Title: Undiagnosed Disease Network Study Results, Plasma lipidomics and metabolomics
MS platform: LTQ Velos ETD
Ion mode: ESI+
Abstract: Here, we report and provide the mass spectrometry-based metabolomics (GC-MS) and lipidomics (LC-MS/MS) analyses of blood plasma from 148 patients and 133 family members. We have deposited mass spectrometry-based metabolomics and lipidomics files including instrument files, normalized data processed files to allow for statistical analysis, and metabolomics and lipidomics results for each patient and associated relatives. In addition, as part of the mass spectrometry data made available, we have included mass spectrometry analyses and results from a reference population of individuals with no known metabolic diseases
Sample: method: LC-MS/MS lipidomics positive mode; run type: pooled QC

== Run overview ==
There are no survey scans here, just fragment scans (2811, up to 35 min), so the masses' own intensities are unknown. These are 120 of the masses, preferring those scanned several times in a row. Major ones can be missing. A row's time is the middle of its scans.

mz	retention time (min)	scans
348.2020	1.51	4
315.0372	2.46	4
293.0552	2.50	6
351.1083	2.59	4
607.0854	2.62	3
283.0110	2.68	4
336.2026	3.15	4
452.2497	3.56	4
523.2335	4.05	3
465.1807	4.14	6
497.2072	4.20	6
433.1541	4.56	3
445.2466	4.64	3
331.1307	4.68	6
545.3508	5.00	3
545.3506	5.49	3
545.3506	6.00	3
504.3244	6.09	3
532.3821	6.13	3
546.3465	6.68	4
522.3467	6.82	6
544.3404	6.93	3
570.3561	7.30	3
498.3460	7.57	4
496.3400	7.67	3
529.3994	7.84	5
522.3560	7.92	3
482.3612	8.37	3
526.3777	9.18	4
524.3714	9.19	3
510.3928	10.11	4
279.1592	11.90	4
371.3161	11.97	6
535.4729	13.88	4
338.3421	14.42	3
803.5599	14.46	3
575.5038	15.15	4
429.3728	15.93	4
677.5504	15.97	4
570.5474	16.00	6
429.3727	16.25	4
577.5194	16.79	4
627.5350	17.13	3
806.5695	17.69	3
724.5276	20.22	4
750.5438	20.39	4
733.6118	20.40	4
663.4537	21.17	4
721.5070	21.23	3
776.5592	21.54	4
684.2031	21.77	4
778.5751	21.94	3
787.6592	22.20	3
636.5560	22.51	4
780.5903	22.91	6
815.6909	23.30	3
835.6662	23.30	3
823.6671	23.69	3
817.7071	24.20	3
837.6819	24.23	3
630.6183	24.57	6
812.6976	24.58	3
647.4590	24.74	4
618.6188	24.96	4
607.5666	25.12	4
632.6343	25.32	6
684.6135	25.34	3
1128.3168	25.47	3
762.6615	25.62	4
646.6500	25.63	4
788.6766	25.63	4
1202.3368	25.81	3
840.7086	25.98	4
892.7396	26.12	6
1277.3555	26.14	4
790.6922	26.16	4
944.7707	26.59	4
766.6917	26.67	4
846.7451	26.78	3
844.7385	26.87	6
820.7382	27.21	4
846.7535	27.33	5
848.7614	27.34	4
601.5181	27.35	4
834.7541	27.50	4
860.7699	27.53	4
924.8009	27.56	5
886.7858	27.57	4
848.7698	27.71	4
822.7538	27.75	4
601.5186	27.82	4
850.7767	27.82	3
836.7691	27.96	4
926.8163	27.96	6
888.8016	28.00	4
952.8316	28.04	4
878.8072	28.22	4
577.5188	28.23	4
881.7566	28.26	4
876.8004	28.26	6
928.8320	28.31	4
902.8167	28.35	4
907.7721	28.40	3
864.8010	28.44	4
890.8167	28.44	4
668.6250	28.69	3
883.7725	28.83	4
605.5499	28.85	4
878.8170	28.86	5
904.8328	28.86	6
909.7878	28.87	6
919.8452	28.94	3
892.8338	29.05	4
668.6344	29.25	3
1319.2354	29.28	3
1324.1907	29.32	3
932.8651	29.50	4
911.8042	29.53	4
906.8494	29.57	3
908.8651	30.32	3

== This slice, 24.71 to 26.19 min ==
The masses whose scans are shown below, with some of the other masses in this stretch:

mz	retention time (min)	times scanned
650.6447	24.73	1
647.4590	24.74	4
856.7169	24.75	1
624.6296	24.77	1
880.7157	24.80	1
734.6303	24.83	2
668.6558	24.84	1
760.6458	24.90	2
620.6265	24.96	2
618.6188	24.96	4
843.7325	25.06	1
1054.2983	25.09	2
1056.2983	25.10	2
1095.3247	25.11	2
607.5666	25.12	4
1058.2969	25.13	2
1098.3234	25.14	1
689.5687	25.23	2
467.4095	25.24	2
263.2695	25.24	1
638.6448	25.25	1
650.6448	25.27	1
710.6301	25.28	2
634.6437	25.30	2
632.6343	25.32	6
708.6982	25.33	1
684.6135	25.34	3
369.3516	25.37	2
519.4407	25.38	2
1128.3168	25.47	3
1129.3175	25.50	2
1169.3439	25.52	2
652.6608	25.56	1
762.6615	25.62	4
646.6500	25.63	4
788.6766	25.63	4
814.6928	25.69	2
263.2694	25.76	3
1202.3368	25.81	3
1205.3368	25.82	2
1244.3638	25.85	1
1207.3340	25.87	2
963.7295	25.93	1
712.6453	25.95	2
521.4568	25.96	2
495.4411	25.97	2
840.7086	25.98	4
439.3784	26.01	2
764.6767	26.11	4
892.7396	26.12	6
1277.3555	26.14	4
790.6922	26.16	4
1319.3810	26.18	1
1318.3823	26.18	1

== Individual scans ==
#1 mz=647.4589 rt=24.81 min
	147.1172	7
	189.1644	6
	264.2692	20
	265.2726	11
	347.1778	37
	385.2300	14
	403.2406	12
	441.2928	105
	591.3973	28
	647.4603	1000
C42H64O3P+; most likely C42H63O3P as [M+H]+. No structure assigned.
Chance of each structure for C42H63O3P [M+H]+: Irgafos 168, CC(C)(C)c1ccc(OP(Oc2ccc(C(C)(C)C)cc2C(C)(C)C)Oc2ccc(C(C)(C)C)cc2C(C)(C)C)c(C(C)(C)C)c1: 42% | tris(3,5-ditert-butylphenyl) phosphite, CC(C)(C)c1cc(OP(Oc2cc(C(C)(C)C)cc(C(C)(C)C)c2)Oc2cc(C(C)(C)C)cc(C(C)(C)C)c2)cc(C(C)(C)C)c1: 3% | other: 55%
Assigned peaks: 147.1172: C11H15+ | 189.1644: C14H21+ | 347.1778: C20H28O3P+ | 403.2406: C24H36O3P+ | 591.3973: C38H56O3P+ | 647.4603: precursor

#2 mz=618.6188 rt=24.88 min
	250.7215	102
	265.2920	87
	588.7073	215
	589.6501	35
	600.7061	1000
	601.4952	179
Reads as inorganic or metal-containing ion.

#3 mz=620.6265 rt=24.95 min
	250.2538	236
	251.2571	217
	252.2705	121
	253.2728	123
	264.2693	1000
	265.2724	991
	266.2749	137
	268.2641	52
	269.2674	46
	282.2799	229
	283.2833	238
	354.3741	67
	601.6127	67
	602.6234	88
Tentative composition C41H80NO2+. What was isolated is the M+2 isotope of that ion.

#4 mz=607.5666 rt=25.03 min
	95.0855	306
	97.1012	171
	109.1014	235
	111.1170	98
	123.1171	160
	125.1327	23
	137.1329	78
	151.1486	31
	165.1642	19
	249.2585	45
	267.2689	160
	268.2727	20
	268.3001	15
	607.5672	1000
The ion is C39H75O4+.
Assigned peaks: 95.0855: C7H11+ | 97.1012: C7H13+ | 109.1014: C8H13+ | 111.1170: C8H15+ | 123.1171: C9H15+ | 125.1327: C9H17+ | 137.1329: C10H17+ | 151.1486: C11H19+ | 165.1642: C12H21+ | 249.2585: C18H33+ | 267.2689: C18H35O+ | 607.5672: precursor

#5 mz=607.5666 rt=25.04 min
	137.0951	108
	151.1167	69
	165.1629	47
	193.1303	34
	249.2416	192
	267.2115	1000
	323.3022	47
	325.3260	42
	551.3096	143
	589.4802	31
Tentative composition C39H75O4+. This scan alone may not settle the call.
Assigned peaks: 267.2115: C20H27+

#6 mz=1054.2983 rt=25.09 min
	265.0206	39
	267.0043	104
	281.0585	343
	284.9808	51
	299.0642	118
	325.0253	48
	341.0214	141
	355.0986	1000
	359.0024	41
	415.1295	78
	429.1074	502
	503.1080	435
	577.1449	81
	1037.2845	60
Reads as siloxane background ion. This scan alone may not settle the call.

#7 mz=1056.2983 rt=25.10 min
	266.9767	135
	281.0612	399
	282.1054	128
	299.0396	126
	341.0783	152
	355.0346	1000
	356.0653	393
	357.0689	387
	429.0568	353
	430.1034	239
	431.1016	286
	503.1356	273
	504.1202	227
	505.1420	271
Reads as siloxane background ion. This scan alone may not settle the call.

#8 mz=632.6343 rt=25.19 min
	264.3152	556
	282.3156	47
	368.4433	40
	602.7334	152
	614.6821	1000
The ion is C42H82NO2+. This scan alone may not settle the call. Much of the strong signal is not assigned to this ion.

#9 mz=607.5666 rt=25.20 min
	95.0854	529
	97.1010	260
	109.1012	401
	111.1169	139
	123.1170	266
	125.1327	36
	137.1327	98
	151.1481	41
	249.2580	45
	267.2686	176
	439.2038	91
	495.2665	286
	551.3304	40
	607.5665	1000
C39H75O4+; most likely C39H76O5 as [M+H-H2O]+. No structure assigned.
Assigned peaks: 95.0854: C7H11+ | 97.1010: C7H13+ | 109.1012: C8H13+ | 111.1169: C8H15+ | 123.1170: C9H15+ | 125.1327: C9H17+ | 137.1327: C10H17+ | 151.1481: C11H19+ | 249.2580: C18H33+ | 267.2686: C18H35O+ | 607.5665: precursor

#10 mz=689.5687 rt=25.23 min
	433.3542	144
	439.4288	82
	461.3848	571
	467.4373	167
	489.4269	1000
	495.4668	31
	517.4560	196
Tentative composition C41H78NaO6+.
Assigned peaks: 433.3542: C24H49O6+ | 461.3848: C26H53O6+ | 489.4269: C30H58NaO3+

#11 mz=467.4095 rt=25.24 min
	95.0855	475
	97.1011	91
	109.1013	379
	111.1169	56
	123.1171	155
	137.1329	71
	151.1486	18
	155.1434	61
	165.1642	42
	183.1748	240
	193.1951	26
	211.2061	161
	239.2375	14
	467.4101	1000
Tentative composition C29H55O4+.
Assigned peaks: 95.0855: C7H11+ | 97.1011: C7H13+ | 109.1013: C8H13+ | 111.1169: C8H15+ | 123.1171: C9H15+ | 137.1329: C10H17+ | 155.1434: C10H19O+ | 165.1642: C12H21+ | 183.1748: C12H23O+ | 193.1951: C14H25+ | 211.2061: C14H27O+ | 467.4101: precursor

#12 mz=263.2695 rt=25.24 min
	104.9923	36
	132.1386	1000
Tentative composition C14H35N2O2+.
Assigned peaks: 132.1386: C7H18NO+

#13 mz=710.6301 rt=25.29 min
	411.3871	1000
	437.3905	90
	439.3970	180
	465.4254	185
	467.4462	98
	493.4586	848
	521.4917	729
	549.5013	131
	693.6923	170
The ion is C43H84NO6+. This scan alone may not settle the call.

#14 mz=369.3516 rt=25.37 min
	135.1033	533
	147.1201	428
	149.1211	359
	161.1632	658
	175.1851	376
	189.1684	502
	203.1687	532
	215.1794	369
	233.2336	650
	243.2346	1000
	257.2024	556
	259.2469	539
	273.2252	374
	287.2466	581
Tentative composition C27H45+. This scan alone may not settle the call. Much of the strong signal is not assigned to this ion.

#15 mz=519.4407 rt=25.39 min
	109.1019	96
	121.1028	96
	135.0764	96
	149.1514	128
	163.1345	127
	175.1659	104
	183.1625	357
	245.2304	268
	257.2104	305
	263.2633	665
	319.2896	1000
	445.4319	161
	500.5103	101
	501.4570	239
Tentative composition C33H59O4+. This scan alone may not settle the call. Much of the strong signal is not assigned to this ion.

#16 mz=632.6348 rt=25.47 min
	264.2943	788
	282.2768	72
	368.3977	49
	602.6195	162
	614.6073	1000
Tentative composition C42H82NO2+. This scan alone may not settle the call. Much of the strong signal is not assigned to this ion.

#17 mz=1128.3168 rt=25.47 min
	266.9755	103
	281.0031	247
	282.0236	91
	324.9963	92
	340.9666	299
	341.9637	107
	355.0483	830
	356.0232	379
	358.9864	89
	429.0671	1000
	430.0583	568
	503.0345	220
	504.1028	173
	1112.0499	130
Reads as siloxane background ion. This scan alone may not settle the call.

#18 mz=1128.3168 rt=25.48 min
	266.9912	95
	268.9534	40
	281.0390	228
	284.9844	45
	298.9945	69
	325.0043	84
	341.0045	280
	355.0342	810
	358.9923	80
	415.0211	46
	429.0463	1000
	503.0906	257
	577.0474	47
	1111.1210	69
Reads as siloxane background ion. This scan alone may not settle the call.

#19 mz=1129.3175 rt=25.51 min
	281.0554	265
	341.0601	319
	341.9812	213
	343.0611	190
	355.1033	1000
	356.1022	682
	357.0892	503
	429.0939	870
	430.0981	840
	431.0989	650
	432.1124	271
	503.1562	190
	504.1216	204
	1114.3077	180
Reads as siloxane background ion. This scan alone may not settle the call.

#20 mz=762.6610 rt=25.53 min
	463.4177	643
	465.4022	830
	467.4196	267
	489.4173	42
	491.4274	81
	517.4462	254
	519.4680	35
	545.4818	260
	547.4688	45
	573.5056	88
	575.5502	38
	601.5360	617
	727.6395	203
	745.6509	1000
The ion is C47H88NO6+.

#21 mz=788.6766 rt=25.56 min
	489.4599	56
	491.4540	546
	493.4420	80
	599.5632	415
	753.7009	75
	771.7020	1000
The ion is C49H90NO6+. This scan alone may not settle the call. Much of the strong signal is not assigned to this ion.

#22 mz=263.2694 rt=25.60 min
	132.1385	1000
Tentative composition C14H35N2O2+.
Assigned peaks: 132.1385: C7H18NO+

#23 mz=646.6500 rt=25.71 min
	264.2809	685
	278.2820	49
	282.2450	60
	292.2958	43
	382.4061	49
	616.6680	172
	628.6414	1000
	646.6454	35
Tentatively the lipid Cer 43:1;O2 (C43H85NO3, [M+H-H2O]+). This scan alone may not settle the call.
Assigned peaks: 382.4061: C25H52NO+ | 628.6414: C43H82NO+ | 646.6454: precursor

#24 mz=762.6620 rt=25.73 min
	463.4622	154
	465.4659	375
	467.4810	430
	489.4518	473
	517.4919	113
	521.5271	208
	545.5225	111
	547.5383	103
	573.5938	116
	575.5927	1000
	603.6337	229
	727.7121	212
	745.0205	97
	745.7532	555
Tentative composition C47H88NO6+.

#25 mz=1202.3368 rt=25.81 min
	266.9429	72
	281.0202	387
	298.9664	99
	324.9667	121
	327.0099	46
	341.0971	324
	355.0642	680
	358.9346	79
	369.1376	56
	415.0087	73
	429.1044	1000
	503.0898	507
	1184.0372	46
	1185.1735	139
Reads as siloxane background ion. This scan alone may not settle the call.

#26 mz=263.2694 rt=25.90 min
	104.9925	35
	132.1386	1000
Tentative composition C14H35N2O2+.
Assigned peaks: 132.1386: C7H18NO+

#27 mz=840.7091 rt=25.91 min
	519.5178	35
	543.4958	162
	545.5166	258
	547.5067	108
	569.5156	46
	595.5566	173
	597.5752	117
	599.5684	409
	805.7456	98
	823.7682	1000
Tentative composition C53H94NO6+. Much of the strong signal is not assigned to this ion.

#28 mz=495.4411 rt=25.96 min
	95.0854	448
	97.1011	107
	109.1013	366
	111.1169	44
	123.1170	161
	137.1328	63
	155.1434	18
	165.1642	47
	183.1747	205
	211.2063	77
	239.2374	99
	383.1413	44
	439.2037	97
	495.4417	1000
Tentative composition C31H59O4+.
Assigned peaks: 95.0854: C7H11+ | 97.1011: C7H13+ | 109.1013: C8H13+ | 111.1169: C8H15+ | 123.1170: C9H15+ | 137.1328: C10H17+ | 165.1642: C12H21+ | 183.1747: C12H23O+ | 211.2063: C14H27O+ | 239.2374: C16H31O+ | 495.4417: precursor

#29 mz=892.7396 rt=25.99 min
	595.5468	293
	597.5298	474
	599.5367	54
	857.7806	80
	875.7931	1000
Tentative composition C57H98NO6+. Much of the strong signal is not assigned to this ion.

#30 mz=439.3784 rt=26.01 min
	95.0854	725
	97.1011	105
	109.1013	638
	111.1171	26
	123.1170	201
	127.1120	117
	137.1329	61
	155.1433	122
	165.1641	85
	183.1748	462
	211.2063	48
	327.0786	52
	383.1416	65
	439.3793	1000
Tentative composition C27H51O4+. Likely class: Glycerolipids.
Assigned peaks: 95.0854: C7H11+ | 97.1011: C7H13+ | 109.1013: C8H13+ | 123.1170: C9H15+ | 127.1120: C8H15O+ | 137.1329: C10H17+ | 155.1433: C10H19O+ | 165.1641: C12H21+ | 183.1748: C12H23O+ | 211.2063: C14H27O+ | 439.3793: precursor

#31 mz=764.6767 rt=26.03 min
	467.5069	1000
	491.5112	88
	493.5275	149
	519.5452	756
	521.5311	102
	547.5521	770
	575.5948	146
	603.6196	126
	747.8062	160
Tentative composition C47H90NO6+.

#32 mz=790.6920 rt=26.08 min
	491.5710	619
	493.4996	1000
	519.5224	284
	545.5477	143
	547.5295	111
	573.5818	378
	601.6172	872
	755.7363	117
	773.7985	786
The ion is C49H92NO6+. This scan alone may not settle the call.

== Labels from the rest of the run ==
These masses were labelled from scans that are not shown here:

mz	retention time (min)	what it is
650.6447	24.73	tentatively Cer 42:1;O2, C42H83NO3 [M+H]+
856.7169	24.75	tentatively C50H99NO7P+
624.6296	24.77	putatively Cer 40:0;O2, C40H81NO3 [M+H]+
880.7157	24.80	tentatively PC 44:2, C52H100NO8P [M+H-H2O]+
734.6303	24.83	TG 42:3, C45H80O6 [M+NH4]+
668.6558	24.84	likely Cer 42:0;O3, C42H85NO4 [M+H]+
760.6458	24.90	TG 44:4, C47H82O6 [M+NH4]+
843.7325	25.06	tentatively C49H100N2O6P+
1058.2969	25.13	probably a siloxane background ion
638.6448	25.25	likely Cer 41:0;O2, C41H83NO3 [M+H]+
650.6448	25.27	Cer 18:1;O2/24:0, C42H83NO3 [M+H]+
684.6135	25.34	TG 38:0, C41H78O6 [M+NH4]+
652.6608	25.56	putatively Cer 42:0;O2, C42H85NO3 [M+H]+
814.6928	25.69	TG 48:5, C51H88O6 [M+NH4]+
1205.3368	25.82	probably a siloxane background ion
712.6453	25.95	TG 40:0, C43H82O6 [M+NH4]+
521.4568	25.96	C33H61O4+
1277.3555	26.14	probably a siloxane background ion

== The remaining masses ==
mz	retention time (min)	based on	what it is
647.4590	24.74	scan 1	probably C42H63O3P [M+H]+
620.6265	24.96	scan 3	perhaps an isotope peak of C41H80NO2+
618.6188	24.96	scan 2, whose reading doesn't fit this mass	unknown
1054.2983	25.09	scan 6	probably a siloxane background ion
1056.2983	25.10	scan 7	probably a siloxane background ion
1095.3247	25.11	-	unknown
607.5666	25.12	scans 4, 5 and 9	probably C39H76O5 [M+H-H2O]+
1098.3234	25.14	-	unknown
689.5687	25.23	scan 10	tentatively C41H78NaO6+
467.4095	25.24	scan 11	tentatively C29H55O4+
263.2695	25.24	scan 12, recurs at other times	tentatively C14H35N2O2+ (perhaps background, or a peak's tail)
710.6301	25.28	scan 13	probably C43H84NO6+
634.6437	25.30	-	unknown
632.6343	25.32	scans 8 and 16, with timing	probably [M+H-H2O]+ of the molecule that gives 650.6448 (Cer 18:1;O2/24:0)
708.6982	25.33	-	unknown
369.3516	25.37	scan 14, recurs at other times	tentatively C27H45+ (the spectrum may be mixed) (perhaps background, or a peak's tail)
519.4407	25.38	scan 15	tentatively C33H59O4+ (the spectrum may be mixed)
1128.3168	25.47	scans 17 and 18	probably a siloxane background ion
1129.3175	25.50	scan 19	probably a siloxane background ion
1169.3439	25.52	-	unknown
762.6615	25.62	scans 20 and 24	probably C47H88NO6+
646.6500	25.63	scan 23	tentatively Cer 43:1;O2, C43H85NO3 [M+H-H2O]+
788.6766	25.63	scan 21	probably C49H90NO6+ (the spectrum may be mixed)
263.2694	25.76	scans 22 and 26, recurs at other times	tentatively C14H35N2O2+ (perhaps background, or a peak's tail)
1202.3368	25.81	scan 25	probably a siloxane background ion
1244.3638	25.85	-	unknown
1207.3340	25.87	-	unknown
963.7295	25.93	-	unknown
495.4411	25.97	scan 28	tentatively C31H59O4+
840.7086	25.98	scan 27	tentatively C53H94NO6+ (the spectrum may be mixed)
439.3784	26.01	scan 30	tentatively C27H51O4+
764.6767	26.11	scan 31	tentatively C47H90NO6+
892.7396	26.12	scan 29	tentatively C57H98NO6+ (the spectrum may be mixed)
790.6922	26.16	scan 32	probably C49H92NO6+
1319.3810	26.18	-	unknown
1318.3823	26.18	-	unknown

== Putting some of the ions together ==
- At 25.27 min, 2 masses probably come from one molecule, Cer 18:1;O2/24:0 (C42H83NO3): 650.6448 [M+H]+ and 632.6343 [M+H-H2O]+.